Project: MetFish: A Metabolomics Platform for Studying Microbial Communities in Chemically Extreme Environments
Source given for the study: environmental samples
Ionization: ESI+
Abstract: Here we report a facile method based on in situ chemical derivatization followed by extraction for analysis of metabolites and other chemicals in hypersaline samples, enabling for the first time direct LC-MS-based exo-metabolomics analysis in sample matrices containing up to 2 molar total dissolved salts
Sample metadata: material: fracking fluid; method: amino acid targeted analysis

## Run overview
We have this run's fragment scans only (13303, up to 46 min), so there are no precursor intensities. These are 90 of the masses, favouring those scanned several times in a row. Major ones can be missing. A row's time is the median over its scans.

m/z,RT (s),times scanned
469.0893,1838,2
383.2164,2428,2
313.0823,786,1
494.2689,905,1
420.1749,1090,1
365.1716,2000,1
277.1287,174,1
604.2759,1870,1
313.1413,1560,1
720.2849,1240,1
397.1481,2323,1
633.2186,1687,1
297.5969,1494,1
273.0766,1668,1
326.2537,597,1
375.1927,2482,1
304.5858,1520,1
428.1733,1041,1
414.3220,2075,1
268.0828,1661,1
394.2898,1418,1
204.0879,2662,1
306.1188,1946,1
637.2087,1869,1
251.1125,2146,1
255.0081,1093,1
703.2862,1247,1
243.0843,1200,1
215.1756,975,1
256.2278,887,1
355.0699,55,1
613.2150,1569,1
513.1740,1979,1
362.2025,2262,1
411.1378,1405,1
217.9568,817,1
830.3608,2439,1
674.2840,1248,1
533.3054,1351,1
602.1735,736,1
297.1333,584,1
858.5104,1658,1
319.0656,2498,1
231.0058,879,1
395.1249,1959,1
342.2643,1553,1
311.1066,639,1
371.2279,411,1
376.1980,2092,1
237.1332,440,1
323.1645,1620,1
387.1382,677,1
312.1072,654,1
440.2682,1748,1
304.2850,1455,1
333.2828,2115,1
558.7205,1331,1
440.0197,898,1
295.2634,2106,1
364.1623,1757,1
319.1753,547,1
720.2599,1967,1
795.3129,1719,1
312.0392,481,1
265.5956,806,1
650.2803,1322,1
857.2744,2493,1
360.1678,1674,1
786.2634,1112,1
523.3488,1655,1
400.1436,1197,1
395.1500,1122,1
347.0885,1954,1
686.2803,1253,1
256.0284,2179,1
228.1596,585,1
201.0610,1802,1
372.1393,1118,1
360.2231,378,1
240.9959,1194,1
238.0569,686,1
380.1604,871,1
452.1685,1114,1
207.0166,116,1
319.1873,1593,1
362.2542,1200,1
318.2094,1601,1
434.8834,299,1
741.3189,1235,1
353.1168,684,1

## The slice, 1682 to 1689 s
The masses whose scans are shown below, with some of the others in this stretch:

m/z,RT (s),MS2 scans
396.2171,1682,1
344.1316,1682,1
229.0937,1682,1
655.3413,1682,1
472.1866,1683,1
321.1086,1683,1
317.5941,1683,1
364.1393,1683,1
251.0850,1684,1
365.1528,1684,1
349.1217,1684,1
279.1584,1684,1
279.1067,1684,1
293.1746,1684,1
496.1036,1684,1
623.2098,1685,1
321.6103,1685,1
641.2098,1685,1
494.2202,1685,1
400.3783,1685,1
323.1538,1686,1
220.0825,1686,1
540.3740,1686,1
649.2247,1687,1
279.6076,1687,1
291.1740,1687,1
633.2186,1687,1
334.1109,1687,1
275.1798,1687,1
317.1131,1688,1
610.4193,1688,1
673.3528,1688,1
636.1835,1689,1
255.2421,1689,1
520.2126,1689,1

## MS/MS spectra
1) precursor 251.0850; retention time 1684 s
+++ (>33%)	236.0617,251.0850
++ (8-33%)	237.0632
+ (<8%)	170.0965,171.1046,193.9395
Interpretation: [M+H]+ of C12H14N2O2S: Dansylamide, CN(C)c1cccc2c(S(N)(=O)=O)cccc12, or an isomer much like it. Confidence 0.99.
Structure candidates for C12H14N2O2S [M+H]+, most likely first: 0.48 Dansylamide, CN(C)c1cccc2c(S(N)(=O)=O)cccc12 | 0.52 something else
Annotated peaks: 236.0617 C11H12N2O2S+• | 251.0850 C12H15N2O2S+ (precursor)

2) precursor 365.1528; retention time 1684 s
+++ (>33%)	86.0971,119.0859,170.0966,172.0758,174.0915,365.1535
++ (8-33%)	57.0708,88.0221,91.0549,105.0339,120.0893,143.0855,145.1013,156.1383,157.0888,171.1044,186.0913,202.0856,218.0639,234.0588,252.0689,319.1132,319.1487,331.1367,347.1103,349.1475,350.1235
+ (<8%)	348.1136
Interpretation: Neutral losses: CH2O2 to 319.1487, C2H6O to 319.1132. By mass alone: 145.1013 C11H13+, 119.0859 C9H11+, 91.0549 C7H7+, 86.0971 C5H12N+, 57.0708 C4H9+.

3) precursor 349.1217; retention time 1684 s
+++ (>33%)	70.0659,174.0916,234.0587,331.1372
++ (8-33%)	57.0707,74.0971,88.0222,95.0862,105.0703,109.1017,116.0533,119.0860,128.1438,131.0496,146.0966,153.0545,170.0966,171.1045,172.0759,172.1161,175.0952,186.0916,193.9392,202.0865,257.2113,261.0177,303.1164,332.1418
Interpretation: [M+H]+ of C17H20N2O4S; best candidate, uncertain: CN(C)c1cccc2c(S(=O)(=O)N3CCCC3C(=O)O)cccc12. Confidence 0.53. Class: Naphthalenes.
Structure candidates for C17H20N2O4S [M+H]+, most likely first: 0.53 CN(C)c1cccc2c(S(=O)(=O)N3CCCC3C(=O)O)cccc12 | 0.47 something else
Annotated peaks: 57.0707 C4H9+ | 70.0659 C4H8N+ | 74.0971 C4H12N+ | 88.0222 C3H6NS+ | 95.0862 C7H11+ | 105.0703 C8H9+ | 109.1017 C8H13+ | 116.0533 C5H10NS+ | 119.0860 C9H11+ | 131.0496 C9H7O+ | 146.0966 C10H12N+ | 153.0545 C8H9O3+ | 172.0759 C11H10NO+ | 186.0916 C12H12NO+ | 202.0865 C12H12NO2+ | 234.0587 C12H12NO2S+

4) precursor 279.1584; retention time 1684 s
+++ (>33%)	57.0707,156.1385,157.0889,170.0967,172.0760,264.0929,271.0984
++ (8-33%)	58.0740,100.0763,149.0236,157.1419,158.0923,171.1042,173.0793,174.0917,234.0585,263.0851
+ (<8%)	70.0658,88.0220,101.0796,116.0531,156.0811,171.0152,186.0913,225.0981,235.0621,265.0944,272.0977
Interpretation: Ion formula C16H23O4+; adduct and structure open. A better scan would help confirm this. Some main peaks are unassigned, so the spectrum may be mixed.

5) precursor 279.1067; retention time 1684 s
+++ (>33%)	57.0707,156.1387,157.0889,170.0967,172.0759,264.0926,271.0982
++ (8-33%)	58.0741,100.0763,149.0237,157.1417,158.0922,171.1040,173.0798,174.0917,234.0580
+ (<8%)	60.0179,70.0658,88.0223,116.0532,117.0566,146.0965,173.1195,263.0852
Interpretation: By mass alone: 100.0763 C5H10NO+, 57.0707 C4H9+.

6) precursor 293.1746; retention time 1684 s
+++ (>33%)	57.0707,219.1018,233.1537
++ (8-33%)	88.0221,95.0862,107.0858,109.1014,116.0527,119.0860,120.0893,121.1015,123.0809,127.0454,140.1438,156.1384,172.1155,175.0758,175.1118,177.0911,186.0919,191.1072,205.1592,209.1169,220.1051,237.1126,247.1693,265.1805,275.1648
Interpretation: C17H25O4+; most likely C17H24O4 as [M+H]+. No structure assigned. Confidence 0.77.
Annotated peaks: 57.0707 C4H9+ | 95.0862 C7H11+ | 107.0858 C8H11+ | 109.1014 C8H13+ | 119.0860 C9H11+ | 121.1015 C9H13+ | 123.0809 C8H11O+ | 175.0758 C11H11O2+ | 175.1118 C12H15O+ | 177.0911 C11H13O2+ | 191.1072 C12H15O2+ | 205.1592 C14H21O+ loss of C3H4O3 | 219.1018 C13H15O3+ loss of C4H10O | 237.1126 C13H17O4+ loss of C4H8 | 265.1805 C16H25O3+ loss of CO | 275.1648 C17H23O3+ loss of H2O

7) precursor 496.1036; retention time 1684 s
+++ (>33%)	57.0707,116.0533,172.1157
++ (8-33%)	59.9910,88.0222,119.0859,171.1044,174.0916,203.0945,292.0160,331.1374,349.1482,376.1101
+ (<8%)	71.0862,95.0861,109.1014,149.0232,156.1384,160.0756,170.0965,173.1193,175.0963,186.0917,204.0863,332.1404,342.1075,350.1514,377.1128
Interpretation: By mass alone: 119.0859 C9H11+, 57.0707 C4H9+.

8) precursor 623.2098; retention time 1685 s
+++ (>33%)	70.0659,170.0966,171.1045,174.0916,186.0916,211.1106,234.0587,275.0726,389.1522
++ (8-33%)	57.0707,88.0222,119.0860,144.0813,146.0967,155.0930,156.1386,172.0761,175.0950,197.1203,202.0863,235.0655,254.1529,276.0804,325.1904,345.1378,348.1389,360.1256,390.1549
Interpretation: By mass alone: 155.0930 C6H11N4O+, 146.0967 C10H12N+, 144.0813 C10H10N+, 119.0860 C9H11+, 70.0659 C4H8N+, 57.0707 C4H9+.

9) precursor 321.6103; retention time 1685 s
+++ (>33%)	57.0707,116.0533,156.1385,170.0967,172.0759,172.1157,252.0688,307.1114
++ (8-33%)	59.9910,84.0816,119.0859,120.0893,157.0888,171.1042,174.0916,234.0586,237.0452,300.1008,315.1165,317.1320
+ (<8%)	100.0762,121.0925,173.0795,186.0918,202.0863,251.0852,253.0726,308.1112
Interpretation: By mass alone: 119.0859 C9H11+, 84.0816 C5H10N+, 57.0707 C4H9+.

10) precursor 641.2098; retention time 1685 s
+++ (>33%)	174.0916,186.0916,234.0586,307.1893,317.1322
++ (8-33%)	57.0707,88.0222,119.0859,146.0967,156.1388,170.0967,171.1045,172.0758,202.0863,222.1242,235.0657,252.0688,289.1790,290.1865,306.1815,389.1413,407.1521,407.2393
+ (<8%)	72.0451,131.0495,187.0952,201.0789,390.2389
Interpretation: By mass alone: 146.0967 C10H12N+, 119.0859 C9H11+, 72.0451 C3H6NO+, 57.0707 C4H9+.

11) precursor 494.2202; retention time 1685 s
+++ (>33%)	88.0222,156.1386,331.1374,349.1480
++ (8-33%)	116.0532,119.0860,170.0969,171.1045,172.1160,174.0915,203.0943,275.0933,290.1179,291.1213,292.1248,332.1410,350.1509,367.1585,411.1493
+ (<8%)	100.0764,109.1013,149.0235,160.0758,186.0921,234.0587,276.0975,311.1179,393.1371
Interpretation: By mass alone: 119.0860 C9H11+, 109.1013 C8H13+, 100.0764 C5H10NO+.

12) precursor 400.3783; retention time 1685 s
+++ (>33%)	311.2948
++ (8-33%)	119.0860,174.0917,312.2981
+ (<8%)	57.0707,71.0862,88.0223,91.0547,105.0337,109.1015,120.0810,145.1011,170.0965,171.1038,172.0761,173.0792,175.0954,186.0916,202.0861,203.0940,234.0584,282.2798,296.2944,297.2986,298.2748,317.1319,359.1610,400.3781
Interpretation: Formula candidates: C24H50NO3+ 0.65. Top candidate: [M+H]+ of C24H49NO3. Under C24H50NO3+: fragment formulas: 311.2948 C20H39O2+, 119.0860 C9H11+, 57.0707 C4H9+.

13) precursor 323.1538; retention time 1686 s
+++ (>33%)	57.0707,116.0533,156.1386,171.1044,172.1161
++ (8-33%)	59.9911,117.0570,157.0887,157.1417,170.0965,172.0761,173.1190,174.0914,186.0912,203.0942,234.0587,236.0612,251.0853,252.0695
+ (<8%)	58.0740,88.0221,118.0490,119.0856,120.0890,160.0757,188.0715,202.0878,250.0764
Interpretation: Formula candidates: C15H23N4O2S+ 0.15. By mass alone: 119.0856 C9H11+, 57.0707 C4H9+.

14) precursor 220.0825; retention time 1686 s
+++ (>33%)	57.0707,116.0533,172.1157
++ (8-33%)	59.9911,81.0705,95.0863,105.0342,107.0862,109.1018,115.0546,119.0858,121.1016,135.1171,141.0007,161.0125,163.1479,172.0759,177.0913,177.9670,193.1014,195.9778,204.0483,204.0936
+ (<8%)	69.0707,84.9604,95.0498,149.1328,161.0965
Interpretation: Formula candidates: C9H18NOS2+ 0.53. Top candidate: [M+H]+ of C9H17NOS2. Under C9H18NOS2+: peaks explained: 172.1157 C9H18NS+, 121.1016 C9H13+, 119.0858 C9H11+, 116.0533 C5H10NS+, 115.0546 C9H7+, 109.1018 C8H13+, 107.0862 C8H11+, 105.0342 C7H5O+, 95.0863 C7H11+, 95.0498 C6H7O+, 81.0705 C6H9+, 69.0707 C5H9+, 59.9911 CH2NS+, 57.0707 C4H9+.

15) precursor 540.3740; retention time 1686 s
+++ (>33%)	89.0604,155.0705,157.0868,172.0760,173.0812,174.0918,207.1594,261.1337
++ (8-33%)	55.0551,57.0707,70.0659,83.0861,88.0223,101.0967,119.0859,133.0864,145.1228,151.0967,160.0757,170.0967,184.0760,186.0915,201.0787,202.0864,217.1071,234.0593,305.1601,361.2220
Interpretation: Ion formula C26H54NO10+; adduct and structure open. Confidence 1.00.
Annotated peaks: 55.0551 C4H7+ | 57.0707 C4H9+ | 83.0861 C6H11+ | 89.0604 C4H9O2+ | 101.0967 C6H13O+ | 119.0859 C9H11+ | 133.0864 C6H13O3+ | 145.1228 C8H17O2+ | 151.0967 C6H15O4+ | 155.0705 C8H11O3+ | 157.0868 C8H13O3+ | 160.0757 C10H10NO+ | 172.0760 C11H10NO+ | 173.0812 C8H13O4+ | 184.0760 C12H10NO+ | 186.0915 C12H12NO+ | 202.0864 C12H12NO2+ | 207.1594 C10H23O4+ | 261.1337 C12H21O6+

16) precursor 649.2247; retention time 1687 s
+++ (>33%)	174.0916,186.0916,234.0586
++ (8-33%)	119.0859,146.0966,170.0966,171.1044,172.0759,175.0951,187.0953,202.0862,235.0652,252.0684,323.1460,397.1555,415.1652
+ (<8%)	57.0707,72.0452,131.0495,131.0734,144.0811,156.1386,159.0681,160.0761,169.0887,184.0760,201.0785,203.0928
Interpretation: By mass alone: 146.0966 C10H12N+, 144.0811 C10H10N+, 119.0859 C9H11+, 72.0452 C3H6NO+, 57.0707 C4H9+.

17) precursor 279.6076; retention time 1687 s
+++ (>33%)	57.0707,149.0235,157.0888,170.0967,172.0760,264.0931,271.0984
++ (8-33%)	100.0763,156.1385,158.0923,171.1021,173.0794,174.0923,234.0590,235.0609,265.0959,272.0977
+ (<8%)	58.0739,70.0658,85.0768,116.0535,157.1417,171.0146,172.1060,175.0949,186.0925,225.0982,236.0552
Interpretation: By mass alone: 70.0658 C4H8N+, 57.0707 C4H9+.

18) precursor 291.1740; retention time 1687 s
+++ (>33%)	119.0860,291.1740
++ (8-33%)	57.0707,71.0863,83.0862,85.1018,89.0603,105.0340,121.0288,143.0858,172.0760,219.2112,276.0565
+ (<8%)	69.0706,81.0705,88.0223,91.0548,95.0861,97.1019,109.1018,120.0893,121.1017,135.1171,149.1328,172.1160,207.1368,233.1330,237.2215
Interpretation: Formula candidates: C13H27N2O3S+ 0.46; C21H23O+ 0.30. By mass alone: 149.1328 C11H17+, 143.0858 C11H11+, 135.1171 C10H15+, 121.1017 C9H13+, 119.0860 C9H11+, 109.1018 C8H13+, 97.1019 C7H13+, 95.0861 C7H11+, 91.0548 C7H7+, 89.0603 C4H9O2+, 85.1018 C6H13+, 83.0862 C6H11+, 81.0705 C6H9+, 71.0863 C5H11+, 69.0706 C5H9+, 57.0707 C4H9+.

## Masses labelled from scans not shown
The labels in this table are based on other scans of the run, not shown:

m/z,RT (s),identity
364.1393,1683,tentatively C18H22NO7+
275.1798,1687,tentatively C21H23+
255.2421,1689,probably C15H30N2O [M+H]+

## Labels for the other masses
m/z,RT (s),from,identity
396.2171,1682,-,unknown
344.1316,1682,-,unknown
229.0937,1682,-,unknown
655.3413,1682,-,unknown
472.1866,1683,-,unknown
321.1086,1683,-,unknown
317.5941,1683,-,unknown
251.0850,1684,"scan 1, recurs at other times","Dansylamide or an isomer, C12H14N2O2S [M+H]+ (perhaps background, or a peak's tail)"
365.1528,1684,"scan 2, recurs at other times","unknown (perhaps background, or a peak's tail)"
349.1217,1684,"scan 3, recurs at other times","tentatively CN(C)c1cccc2c(S(=O)(=O)N3CCCC3C(=O)O)cccc12, C17H20N2O4S [M+H]+ (perhaps background, or a peak's tail)"
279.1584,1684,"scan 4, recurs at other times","probably C16H23O4+ (the spectrum may be mixed) (perhaps background, or a peak's tail)"
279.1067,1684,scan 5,unknown
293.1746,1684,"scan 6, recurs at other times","probably C17H24O4 [M+H]+ (perhaps background, or a peak's tail)"
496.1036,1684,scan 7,unknown
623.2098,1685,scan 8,unknown
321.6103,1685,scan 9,unknown
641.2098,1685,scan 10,unknown
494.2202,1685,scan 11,unknown
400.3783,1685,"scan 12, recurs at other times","unknown (perhaps background, or a peak's tail)"
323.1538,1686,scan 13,unknown
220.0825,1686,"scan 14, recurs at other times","unknown (perhaps background, or a peak's tail)"
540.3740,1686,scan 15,C26H54NO10+
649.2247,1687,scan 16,unknown
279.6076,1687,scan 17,unknown
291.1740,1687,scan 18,unknown
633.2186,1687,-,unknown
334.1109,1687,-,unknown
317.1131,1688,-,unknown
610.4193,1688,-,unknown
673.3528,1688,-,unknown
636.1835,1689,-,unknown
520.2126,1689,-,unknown